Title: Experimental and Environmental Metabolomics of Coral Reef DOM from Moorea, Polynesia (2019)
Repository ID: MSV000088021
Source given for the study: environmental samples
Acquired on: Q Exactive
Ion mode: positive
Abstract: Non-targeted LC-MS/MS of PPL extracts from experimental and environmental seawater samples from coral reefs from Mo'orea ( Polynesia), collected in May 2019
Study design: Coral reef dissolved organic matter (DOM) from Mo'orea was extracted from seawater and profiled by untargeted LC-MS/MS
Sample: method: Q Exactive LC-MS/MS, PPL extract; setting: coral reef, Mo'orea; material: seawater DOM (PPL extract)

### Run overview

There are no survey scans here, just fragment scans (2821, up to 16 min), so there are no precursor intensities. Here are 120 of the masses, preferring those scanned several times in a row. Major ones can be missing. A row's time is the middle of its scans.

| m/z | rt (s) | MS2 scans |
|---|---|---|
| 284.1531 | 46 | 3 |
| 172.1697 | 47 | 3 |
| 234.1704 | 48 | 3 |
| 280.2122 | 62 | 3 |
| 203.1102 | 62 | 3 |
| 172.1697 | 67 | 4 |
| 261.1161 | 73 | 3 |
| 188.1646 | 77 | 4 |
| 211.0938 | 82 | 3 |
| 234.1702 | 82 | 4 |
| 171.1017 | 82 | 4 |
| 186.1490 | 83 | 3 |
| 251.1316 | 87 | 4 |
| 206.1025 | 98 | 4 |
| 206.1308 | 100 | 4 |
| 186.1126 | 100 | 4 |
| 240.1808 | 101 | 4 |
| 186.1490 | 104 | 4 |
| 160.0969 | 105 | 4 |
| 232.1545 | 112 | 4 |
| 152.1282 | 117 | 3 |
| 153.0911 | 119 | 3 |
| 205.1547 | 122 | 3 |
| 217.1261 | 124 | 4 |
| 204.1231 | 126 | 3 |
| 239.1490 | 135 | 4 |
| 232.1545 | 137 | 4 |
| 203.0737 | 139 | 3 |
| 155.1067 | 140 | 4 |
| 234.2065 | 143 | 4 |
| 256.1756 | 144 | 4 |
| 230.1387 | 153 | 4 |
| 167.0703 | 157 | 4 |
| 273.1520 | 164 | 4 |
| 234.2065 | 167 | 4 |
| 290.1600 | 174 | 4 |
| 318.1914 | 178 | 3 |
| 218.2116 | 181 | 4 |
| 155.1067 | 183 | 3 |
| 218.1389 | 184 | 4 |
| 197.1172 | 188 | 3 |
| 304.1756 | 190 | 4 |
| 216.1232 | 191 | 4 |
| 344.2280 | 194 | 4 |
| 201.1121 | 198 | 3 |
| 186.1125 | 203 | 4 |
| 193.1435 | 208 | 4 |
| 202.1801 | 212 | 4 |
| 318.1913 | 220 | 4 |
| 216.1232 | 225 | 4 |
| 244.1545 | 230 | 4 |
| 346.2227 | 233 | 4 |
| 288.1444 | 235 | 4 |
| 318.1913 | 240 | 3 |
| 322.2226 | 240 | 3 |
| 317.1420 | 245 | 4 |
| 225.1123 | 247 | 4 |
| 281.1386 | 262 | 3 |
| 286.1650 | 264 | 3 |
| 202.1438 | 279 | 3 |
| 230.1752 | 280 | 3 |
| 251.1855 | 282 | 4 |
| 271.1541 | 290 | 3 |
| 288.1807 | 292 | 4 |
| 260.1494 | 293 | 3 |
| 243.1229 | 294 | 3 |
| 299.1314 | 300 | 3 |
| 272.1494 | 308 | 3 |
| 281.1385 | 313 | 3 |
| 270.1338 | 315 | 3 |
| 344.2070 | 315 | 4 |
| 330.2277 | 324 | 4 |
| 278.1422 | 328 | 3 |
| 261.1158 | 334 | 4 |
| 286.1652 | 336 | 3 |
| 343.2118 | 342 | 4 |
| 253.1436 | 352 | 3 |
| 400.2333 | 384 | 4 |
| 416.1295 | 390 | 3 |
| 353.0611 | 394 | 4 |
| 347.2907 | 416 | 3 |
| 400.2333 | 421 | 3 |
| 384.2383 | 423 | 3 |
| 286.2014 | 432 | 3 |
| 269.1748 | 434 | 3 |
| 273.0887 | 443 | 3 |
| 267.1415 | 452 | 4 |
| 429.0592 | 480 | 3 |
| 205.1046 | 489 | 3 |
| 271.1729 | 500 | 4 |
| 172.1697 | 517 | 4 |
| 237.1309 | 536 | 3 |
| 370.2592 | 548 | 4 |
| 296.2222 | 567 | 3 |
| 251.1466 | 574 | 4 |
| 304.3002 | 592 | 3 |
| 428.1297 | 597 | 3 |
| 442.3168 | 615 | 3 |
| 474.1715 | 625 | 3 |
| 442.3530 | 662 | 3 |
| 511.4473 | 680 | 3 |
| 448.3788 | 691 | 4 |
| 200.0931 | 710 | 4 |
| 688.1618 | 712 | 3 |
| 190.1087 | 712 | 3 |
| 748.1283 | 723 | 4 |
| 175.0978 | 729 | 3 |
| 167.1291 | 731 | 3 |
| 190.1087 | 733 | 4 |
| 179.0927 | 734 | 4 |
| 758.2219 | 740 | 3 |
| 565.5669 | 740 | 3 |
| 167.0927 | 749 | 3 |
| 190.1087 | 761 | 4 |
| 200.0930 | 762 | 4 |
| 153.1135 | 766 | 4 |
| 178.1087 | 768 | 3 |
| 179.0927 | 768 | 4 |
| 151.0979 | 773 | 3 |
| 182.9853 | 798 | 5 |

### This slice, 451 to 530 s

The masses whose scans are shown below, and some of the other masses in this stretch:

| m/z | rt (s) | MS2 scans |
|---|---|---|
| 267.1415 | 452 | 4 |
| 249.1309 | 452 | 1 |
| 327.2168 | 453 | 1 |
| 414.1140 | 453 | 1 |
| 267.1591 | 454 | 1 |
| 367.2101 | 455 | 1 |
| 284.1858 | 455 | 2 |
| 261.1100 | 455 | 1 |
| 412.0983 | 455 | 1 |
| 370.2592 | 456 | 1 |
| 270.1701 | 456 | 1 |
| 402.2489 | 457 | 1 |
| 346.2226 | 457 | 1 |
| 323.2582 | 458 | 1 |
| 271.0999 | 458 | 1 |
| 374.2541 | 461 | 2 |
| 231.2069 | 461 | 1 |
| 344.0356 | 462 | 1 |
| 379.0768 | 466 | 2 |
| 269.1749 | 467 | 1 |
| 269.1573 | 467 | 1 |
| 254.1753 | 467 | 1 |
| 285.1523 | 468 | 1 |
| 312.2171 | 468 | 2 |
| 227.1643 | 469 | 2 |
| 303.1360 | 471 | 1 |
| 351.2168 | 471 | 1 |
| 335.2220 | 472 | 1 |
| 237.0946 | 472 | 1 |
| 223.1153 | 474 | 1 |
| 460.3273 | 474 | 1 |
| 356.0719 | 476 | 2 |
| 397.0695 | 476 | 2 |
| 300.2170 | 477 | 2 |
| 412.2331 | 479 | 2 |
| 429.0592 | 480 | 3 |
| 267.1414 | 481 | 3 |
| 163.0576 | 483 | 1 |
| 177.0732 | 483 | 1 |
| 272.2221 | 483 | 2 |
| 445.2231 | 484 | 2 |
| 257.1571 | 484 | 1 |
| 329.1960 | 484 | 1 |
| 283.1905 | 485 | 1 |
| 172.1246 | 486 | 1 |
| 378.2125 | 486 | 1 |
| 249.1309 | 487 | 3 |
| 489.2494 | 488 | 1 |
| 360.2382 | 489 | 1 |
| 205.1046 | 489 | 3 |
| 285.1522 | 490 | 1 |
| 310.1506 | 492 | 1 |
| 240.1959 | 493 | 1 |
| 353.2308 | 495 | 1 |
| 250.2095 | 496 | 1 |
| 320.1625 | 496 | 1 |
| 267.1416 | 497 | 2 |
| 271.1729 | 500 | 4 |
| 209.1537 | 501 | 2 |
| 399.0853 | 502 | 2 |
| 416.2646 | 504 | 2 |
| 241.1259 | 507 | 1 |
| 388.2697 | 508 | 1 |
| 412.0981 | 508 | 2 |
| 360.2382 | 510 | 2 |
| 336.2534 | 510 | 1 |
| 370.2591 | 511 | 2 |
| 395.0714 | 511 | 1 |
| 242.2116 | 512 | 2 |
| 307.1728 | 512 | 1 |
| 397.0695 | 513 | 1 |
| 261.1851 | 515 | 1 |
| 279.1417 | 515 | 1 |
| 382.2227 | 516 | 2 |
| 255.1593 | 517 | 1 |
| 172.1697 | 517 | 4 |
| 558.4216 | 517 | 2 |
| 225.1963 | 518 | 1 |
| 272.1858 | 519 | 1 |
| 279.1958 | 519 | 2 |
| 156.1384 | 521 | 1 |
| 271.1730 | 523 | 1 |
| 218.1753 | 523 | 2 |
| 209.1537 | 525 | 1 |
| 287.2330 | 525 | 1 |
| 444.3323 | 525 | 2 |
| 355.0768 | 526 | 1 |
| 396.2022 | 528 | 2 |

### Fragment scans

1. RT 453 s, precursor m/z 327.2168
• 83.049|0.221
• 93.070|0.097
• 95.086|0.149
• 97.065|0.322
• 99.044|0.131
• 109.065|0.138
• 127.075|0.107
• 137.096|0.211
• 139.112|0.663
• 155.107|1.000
C18H31O5+; most likely C18H30O5 as [M+H]+. No structure assigned.
Peak formulas, by exact mass:
  155.107 C9H15O2+
  139.112 C9H15O+
  137.096 C9H13O+
  127.075 C7H11O2+
  109.065 C7H9O+
  99.044 C5H7O2+
  97.065 C6H9O+
  95.086 C7H11+
  93.070 C7H9+
  83.049 C5H7O+

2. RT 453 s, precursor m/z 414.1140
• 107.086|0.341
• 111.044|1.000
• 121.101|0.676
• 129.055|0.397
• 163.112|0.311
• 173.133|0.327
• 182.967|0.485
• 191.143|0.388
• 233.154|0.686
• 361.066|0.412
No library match. Ranked ion formulas (unconfirmed): C19H25ClNO5S+ 0.12. Low-mass fragments fit 173.133 C13H17+, 163.112 C11H15O+, 129.055 C6H9O3+, 111.044 C6H7O2+, 107.086 C8H11+.

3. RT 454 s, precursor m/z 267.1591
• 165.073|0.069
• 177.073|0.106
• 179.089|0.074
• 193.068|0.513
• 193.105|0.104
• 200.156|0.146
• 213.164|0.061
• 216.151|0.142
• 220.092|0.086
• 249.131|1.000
Ion formula C15H23O4+; adduct and structure open. A better scan would help confirm this. Much of the strong signal is not assigned to this ion.

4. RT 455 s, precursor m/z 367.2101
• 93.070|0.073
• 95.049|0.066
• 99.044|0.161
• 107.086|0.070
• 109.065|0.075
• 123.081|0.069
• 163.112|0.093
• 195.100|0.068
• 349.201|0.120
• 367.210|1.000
Tentative composition C18H32NaO6+.
Peak formulas, by exact mass:
  367.210 precursor
  195.100 C9H16NaO3+
  163.112 C11H15O+
  109.065 C7H9O+
  107.086 C8H11+
  99.044 C5H7O2+
  95.049 C6H7O+
  93.070 C7H9+

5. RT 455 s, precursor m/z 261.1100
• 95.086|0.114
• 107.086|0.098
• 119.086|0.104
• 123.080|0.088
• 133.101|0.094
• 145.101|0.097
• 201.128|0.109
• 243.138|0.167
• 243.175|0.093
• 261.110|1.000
C13H18NaO4+; most likely C13H18O4 as [M+Na]+. No structure assigned.
Peak formulas, by exact mass:
  261.110 precursor
  145.101 C11H13+
  119.086 C9H11+
  107.086 C8H11+
  95.086 C7H11+

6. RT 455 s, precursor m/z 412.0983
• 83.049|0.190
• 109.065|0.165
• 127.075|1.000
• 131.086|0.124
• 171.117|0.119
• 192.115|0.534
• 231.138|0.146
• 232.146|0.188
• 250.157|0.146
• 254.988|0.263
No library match. Ranked ion formulas (unconfirmed): C12H24NNaO11P+ 0.12; C19H23ClNO5S+ 0.09. Low-mass fragments fit 171.117 C13H15+, 131.086 C10H11+, 127.075 C7H11O2+, 109.065 C7H9O+, 83.049 C5H7O+.

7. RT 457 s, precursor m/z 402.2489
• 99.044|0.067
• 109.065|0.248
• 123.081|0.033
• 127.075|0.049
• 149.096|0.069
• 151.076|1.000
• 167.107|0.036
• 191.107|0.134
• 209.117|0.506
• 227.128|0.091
C20H36NO7+; most likely C20H32O7 as [M+NH4]+. No structure assigned.
Peak formulas, by exact mass:
  227.128 C12H19O4+
  209.117 C12H17O3+
  191.107 C12H15O2+
  151.076 C9H11O2+
  127.075 C7H11O2+
  109.065 C7H9O+
  99.044 C5H7O2+

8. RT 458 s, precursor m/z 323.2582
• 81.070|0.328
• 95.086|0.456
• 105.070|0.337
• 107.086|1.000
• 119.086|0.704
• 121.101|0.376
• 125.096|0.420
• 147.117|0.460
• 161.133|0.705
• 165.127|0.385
Ion formula C20H35O3+; adduct and structure open.
Peak formulas, by exact mass:
  165.127 C11H17O+
  161.133 C12H17+
  147.117 C11H15+
  125.096 C8H13O+
  119.086 C9H11+
  107.086 C8H11+
  105.070 C8H9+
  95.086 C7H11+
  81.070 C6H9+

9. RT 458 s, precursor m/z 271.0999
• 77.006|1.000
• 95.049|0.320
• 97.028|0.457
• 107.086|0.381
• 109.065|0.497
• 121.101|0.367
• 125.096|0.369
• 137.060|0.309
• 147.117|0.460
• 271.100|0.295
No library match. Ranked ion formulas (unconfirmed): C13H19O4S+ 0.71. If right, neutral C13H18O4S, [M+H]+. Under C13H19O4S+: peaks explained: 147.117 C11H15+, 137.060 C8H9O2+, 125.096 C8H13O+, 109.065 C7H9O+, 107.086 C8H11+, 97.028 C5H5O2+, 95.049 C6H7O+, 77.006 C2H5OS+.

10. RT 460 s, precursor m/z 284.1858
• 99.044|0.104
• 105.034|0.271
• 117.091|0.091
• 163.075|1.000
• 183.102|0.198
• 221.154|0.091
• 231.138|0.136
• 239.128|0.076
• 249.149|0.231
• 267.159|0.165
C15H26NO4+; most likely C15H22O4 as [M+NH4]+. No structure assigned.
Peak formulas, by exact mass:
  267.159 C15H23O4+
  249.149 C15H21O3+
  239.128 C13H19O4+
  231.138 C15H19O2+
  221.154 C14H21O2+
  183.102 C10H15O3+
  117.091 C6H13O2+
  105.034 C7H5O+
  99.044 C5H7O2+

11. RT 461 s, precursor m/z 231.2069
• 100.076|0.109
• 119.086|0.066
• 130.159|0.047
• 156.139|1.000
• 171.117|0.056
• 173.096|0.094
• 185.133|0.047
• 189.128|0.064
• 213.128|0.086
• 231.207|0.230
C12H27N2O2+; most likely C12H26N2O2 as [M+H]+. No structure assigned.
Peak formulas, by exact mass:
  231.207 precursor
  156.139 C9H18NO+
  130.159 C8H20N+
  119.086 C9H11+
  100.076 C5H10NO+
Chance of each structure for C12H26N2O2 [M+H]+:
  1,1-dibutyl-3-(3-hydroxypropyl)urea, CCCCN(CCCC)C(=O)NCCCO 10%
  something else 90%

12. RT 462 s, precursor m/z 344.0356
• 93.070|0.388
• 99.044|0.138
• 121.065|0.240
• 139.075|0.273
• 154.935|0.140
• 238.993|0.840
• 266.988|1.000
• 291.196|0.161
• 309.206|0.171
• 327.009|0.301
Tentative composition C11H15BrN5O3+.
Peak formulas, by exact mass:
  327.009 C11H12BrN4O3+
  266.988 C9H8BrN4O+
  238.993 C8H8BrN4+
  139.075 C8H11O2+
  121.065 C8H9O+
  99.044 C5H7O2+
  93.070 C7H9+

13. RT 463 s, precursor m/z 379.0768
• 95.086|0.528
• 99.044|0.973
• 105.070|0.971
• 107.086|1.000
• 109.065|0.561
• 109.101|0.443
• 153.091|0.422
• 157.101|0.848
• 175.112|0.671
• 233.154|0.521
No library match. Ranked ion formulas (unconfirmed): C19H20ClO4S+ 0.11; C16H15N2O9+ 0.10. Low-mass fragments fit 157.101 C12H13+, 153.091 C9H13O2+, 109.101 C8H13+, 109.065 C7H9O+, 107.086 C8H11+, 105.070 C8H9+, 99.044 C5H7O2+, 95.086 C7H11+.

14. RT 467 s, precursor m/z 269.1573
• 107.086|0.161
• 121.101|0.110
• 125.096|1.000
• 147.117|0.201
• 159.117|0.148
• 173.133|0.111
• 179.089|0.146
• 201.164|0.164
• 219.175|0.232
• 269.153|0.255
C15H25O2S+; most likely C15H24O2S as [M+H]+. No structure assigned.
Peak formulas, by exact mass:
  219.175 C15H23O+
  201.164 C15H21+
  179.089 C11H15S+
  173.133 C13H17+
  159.117 C12H15+
  147.117 C11H15+
  125.096 C8H13O+
  107.086 C8H11+

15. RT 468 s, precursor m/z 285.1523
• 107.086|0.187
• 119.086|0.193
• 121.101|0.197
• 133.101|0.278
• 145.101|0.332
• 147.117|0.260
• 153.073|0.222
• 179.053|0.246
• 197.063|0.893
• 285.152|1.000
C15H25O3S+; most likely C15H24O3S as [M+H]+. No structure assigned. A better scan would help confirm this.
Peak formulas, by exact mass:
  285.152 precursor
  197.063 C10H13O2S+
  153.073 C9H13S+
  147.117 C11H15+
  145.101 C11H13+
  119.086 C9H11+
  107.086 C8H11+

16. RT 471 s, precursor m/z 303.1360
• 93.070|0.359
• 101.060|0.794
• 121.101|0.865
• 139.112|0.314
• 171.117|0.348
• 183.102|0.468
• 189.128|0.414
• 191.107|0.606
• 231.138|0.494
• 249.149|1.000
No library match. Ranked ion formulas (unconfirmed): C15H24ClO4+ 0.21. Low-mass fragments fit 171.117 C13H15+, 139.112 C9H15O+, 101.060 C5H9O2+, 93.070 C7H9+.

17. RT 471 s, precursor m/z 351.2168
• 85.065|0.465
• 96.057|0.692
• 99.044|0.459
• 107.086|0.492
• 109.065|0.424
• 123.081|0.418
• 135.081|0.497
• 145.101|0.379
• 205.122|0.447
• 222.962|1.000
Ion formula C20H31O5+; adduct and structure open.
Peak formulas, by exact mass:
  205.122 C13H17O2+
  145.101 C11H13+
  109.065 C7H9O+
  107.086 C8H11+
  99.044 C5H7O2+
  85.065 C5H9O+

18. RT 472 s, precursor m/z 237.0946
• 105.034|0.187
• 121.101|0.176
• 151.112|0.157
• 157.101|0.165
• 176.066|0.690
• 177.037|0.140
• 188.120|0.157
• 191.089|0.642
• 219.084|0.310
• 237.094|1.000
Ion formula C13H17O2S+; adduct and structure open.
Peak formulas, by exact mass:
  237.094 precursor
  219.084 C13H15OS+
  191.089 C12H15S+
  188.120 C13H16O+•
  177.037 C10H9OS+
  176.066 C11H12S+•
  157.101 C12H13+
  151.112 C10H15O+
  105.034 C7H5O+

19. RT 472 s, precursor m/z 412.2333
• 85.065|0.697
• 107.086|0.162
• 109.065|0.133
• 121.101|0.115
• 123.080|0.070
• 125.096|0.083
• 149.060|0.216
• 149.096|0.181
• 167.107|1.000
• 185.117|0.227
C21H34NO7+; most likely C21H30O7 as [M+NH4]+. No structure assigned.
Peak formulas, by exact mass:
  185.117 C10H17O3+
  167.107 C10H15O2+
  149.060 C9H9O2+
  125.096 C8H13O+
  109.065 C7H9O+
  107.086 C8H11+
  85.065 C5H9O+

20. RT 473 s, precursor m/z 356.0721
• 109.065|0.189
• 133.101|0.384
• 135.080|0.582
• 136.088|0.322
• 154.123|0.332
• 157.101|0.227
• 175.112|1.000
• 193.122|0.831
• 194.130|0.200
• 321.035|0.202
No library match. Ranked ion formulas (unconfirmed): C16H19ClNO4S+ 0.37. Neutral losses: H2O + NH3 to 321.035. Low-mass fragments fit 154.123 C9H16NO+, 109.065 C7H9O+.

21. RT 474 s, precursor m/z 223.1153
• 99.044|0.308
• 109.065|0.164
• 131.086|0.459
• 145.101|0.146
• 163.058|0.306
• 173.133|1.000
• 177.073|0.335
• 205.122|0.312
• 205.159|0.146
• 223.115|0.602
C13H19OS+; most likely C13H18OS as [M+H]+. No structure assigned.
Peak formulas, by exact mass:
  223.115 precursor
  177.073 C11H13S+
  173.133 C13H17+
  163.058 C10H11S+
  145.101 C11H13+
  131.086 C10H11+
  109.065 C7H9O+

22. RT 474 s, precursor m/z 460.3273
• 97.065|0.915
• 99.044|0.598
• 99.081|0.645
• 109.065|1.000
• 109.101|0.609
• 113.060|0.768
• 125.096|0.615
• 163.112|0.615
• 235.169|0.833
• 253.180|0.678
Ion formula C24H46NO7+; adduct and structure open.
Peak formulas, by exact mass:
  253.180 C15H25O3+
  235.169 C15H23O2+
  163.112 C11H15O+
  125.096 C8H13O+
  113.060 C6H9O2+
  109.101 C8H13+
  109.065 C7H9O+
  99.081 C6H11O+
  99.044 C5H7O2+
  97.065 C6H9O+

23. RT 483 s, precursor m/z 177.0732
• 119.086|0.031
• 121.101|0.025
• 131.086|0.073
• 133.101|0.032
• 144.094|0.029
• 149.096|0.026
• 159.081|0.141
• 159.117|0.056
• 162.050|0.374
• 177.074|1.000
Tentative composition C11H13S+. Possibly formed in the source.
Peak formulas, by exact mass:
  177.074 precursor
  162.050 C10H10S+•
  131.086 C10H11+
  119.086 C9H11+

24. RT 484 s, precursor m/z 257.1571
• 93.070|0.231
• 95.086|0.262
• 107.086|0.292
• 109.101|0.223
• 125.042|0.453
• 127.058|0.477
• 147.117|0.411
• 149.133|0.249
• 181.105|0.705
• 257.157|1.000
Ion formula C14H25O2S+; adduct and structure open.
Peak formulas, by exact mass:
  257.157 precursor
  181.105 C11H17S+
  149.133 C11H17+
  147.117 C11H15+
  127.058 C7H11S+
  125.042 C7H9S+
  109.101 C8H13+
  107.086 C8H11+
  95.086 C7H11+
  93.070 C7H9+

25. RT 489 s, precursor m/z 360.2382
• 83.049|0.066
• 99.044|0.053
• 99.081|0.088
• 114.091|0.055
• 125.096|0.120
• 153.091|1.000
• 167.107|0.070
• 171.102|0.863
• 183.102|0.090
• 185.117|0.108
C18H34NO6+; most likely C18H30O6 as [M+NH4]+. No structure assigned.
Peak formulas, by exact mass:
  185.117 C10H17O3+
  183.102 C10H15O3+
  171.102 C9H15O3+
  167.107 C10H15O2+
  153.091 C9H13O2+
  125.096 C8H13O+
  99.081 C6H11O+
  99.044 C5H7O2+
  83.049 C5H7O+

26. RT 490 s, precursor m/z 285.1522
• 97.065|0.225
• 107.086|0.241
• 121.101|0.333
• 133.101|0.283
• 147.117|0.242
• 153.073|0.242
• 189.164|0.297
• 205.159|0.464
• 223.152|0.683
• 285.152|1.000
Ion formula C15H25O3S+; adduct and structure open.
Peak formulas, by exact mass:
  285.152 precursor
  223.152 C14H23S+
  205.159 C14H21O+
  189.164 C14H21+
  153.073 C9H13S+
  147.117 C11H15+
  107.086 C8H11+
  97.065 C6H9O+

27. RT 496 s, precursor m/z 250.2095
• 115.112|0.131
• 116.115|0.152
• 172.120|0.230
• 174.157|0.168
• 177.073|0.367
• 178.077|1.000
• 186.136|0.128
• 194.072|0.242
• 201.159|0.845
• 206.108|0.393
Tentative composition C13H29O4+. What was isolated is the M+1 isotope of that ion.

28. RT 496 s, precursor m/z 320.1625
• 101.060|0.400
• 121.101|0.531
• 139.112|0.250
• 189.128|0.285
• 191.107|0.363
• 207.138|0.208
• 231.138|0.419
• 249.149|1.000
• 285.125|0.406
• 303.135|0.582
Ion formula C15H27ClNO4+; adduct and structure open.
Peak formulas, by exact mass:
  303.135 C15H24ClO4+
  285.125 C15H22ClO3+
  207.138 C13H19O2+
  191.107 C12H15O2+
  189.128 C13H17O+
  139.112 C9H15O+
  101.060 C5H9O2+

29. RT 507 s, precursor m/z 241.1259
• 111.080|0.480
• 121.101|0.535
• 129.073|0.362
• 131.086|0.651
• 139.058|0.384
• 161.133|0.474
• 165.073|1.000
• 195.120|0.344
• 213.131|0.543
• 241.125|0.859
Ion formula C13H21O2S+; adduct and structure open.
Peak formulas, by exact mass:
  241.125 precursor
  213.131 C12H21OS+
  195.120 C12H19S+
  165.073 C10H13S+
  161.133 C12H17+
  139.058 C8H11S+
  131.086 C10H11+
  129.073 C7H13S+
  111.080 C7H11O+

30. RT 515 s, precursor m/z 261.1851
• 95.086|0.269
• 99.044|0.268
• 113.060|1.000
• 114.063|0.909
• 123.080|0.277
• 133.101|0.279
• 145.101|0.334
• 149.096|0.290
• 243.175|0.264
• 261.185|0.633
Ion formula C17H25O2+; adduct and structure open.
Peak formulas, by exact mass:
  261.185 precursor
  243.175 C17H23O+
  145.101 C11H13+
  113.060 C6H9O2+
  99.044 C5H7O2+
  95.086 C7H11+

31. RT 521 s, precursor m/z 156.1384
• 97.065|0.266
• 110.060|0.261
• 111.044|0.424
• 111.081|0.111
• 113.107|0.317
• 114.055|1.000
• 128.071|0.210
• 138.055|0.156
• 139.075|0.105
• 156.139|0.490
Ion formula C9H18NO+; adduct and structure open. Much of the strong signal is not assigned to this ion.

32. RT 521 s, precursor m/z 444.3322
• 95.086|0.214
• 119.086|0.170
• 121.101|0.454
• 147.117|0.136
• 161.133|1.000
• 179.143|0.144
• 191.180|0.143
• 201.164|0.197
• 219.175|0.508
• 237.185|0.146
C24H46NO6+; most likely C24H42O6 as [M+NH4]+. No structure assigned.
Peak formulas, by exact mass:
  237.185 C15H25O2+
  219.175 C15H23O+
  201.164 C15H21+
  191.180 C14H23+
  179.143 C12H19O+
  161.133 C12H17+
  147.117 C11H15+
  119.086 C9H11+
  95.086 C7H11+

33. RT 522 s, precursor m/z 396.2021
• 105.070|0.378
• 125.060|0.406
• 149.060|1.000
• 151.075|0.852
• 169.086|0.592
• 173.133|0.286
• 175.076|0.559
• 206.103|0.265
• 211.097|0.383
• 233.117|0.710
Tentative composition C20H30NO7+. A better scan would help confirm this.
Peak formulas, by exact mass:
  233.117 C14H17O3+
  211.097 C11H15O4+
  206.103 C8H16NO5+
  175.076 C11H11O2+
  173.133 C13H17+
  169.086 C9H13O3+
  151.075 C9H11O2+
  149.060 C9H9O2+
  125.060 C7H9O2+
  105.070 C8H9+

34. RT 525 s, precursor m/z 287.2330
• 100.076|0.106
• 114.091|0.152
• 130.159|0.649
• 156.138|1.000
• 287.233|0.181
C15H31N2O3+; most likely C15H30N2O3 as [M+H]+. No structure assigned.
Peak formulas, by exact mass:
  287.233 precursor
  156.138 C9H18NO+
  130.159 C8H20N+
  114.091 C6H12NO+
  100.076 C5H10NO+

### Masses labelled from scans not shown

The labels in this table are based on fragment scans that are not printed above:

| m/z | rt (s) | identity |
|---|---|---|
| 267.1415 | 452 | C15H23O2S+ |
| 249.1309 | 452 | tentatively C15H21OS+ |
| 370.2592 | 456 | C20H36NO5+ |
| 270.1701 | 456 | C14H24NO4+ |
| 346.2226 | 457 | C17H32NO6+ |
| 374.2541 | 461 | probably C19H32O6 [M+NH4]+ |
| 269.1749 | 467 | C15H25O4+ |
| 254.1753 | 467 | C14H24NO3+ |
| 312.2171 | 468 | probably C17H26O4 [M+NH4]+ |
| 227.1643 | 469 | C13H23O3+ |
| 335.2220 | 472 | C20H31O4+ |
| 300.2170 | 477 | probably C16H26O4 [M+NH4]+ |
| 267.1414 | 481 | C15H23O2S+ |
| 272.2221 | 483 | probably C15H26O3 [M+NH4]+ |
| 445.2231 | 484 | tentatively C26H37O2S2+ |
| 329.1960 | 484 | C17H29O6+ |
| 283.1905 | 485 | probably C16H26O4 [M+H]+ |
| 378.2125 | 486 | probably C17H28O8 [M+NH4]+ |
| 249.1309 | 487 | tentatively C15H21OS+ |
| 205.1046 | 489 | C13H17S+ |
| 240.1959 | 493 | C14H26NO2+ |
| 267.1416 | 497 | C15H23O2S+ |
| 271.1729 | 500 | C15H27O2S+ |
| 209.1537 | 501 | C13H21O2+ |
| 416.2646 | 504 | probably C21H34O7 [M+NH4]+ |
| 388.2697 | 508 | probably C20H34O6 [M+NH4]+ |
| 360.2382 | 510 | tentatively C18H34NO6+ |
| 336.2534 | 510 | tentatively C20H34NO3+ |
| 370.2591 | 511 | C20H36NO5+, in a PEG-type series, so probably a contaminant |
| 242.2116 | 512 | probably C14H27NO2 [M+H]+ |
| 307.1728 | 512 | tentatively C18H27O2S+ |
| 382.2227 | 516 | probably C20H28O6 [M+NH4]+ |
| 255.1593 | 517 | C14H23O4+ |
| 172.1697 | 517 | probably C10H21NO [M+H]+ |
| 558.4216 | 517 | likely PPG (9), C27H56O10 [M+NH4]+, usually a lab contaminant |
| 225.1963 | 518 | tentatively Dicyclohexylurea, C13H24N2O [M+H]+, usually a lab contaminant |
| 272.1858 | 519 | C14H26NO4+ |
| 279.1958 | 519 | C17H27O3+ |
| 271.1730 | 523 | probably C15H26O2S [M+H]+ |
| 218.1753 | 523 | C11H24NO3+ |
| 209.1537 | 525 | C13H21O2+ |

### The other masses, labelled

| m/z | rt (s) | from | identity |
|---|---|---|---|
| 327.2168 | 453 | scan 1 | probably C18H30O5 [M+H]+ |
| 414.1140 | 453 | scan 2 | unassigned |
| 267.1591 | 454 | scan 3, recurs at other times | probably C15H23O4+ (the spectrum may be mixed) (perhaps background, or a peak's tail) |
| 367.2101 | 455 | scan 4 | tentatively C18H32NaO6+ |
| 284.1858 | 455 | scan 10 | probably C15H22O4 [M+NH4]+ |
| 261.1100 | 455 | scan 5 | probably C13H18O4 [M+Na]+ |
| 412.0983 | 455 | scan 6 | unassigned |
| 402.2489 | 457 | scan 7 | probably C20H32O7 [M+NH4]+ |
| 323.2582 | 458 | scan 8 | C20H35O3+ |
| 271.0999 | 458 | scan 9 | unassigned |
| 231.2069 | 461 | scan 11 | probably C12H26N2O2 [M+H]+ |
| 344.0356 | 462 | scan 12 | tentatively C11H15BrN5O3+ |
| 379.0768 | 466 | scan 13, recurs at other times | unassigned (perhaps background, or a peak's tail) |
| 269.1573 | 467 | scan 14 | probably C15H24O2S [M+H]+ |
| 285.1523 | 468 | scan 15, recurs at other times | probably C15H24O3S [M+H]+ (perhaps background, or a peak's tail) |
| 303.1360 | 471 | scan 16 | unassigned |
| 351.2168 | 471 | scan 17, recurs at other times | C20H31O5+ (perhaps background, or a peak's tail) |
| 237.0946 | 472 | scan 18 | C13H17O2S+ |
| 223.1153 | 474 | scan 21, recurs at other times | probably C13H18OS [M+H]+ (perhaps background, or a peak's tail) |
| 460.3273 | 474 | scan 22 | C24H46NO7+ |
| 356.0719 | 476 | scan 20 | unassigned |
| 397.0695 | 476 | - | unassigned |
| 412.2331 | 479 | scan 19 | probably C21H30O7 [M+NH4]+ |
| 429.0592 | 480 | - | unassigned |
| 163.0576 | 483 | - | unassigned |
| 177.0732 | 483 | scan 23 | tentatively C11H13S+ |
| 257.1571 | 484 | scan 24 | C14H25O2S+ |
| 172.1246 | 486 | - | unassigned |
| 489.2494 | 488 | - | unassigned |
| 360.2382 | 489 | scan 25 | probably C18H30O6 [M+NH4]+ |
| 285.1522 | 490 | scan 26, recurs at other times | C15H25O3S+ (perhaps background, or a peak's tail) |
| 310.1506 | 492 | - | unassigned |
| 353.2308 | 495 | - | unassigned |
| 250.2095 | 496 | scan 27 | perhaps an isotope peak of C13H29O4+ |
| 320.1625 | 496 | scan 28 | C15H27ClNO4+ |
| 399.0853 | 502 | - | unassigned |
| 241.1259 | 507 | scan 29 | C13H21O2S+ |
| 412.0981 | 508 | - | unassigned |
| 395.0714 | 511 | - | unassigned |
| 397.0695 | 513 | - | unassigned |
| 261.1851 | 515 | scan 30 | C17H25O2+ |
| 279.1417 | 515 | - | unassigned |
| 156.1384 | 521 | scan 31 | probably C9H18NO+ (the spectrum may be mixed) |
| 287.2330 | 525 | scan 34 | probably C15H30N2O3 [M+H]+ |
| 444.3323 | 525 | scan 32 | probably C24H42O6 [M+NH4]+ |
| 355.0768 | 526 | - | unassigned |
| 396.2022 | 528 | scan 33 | tentatively C20H30NO7+ |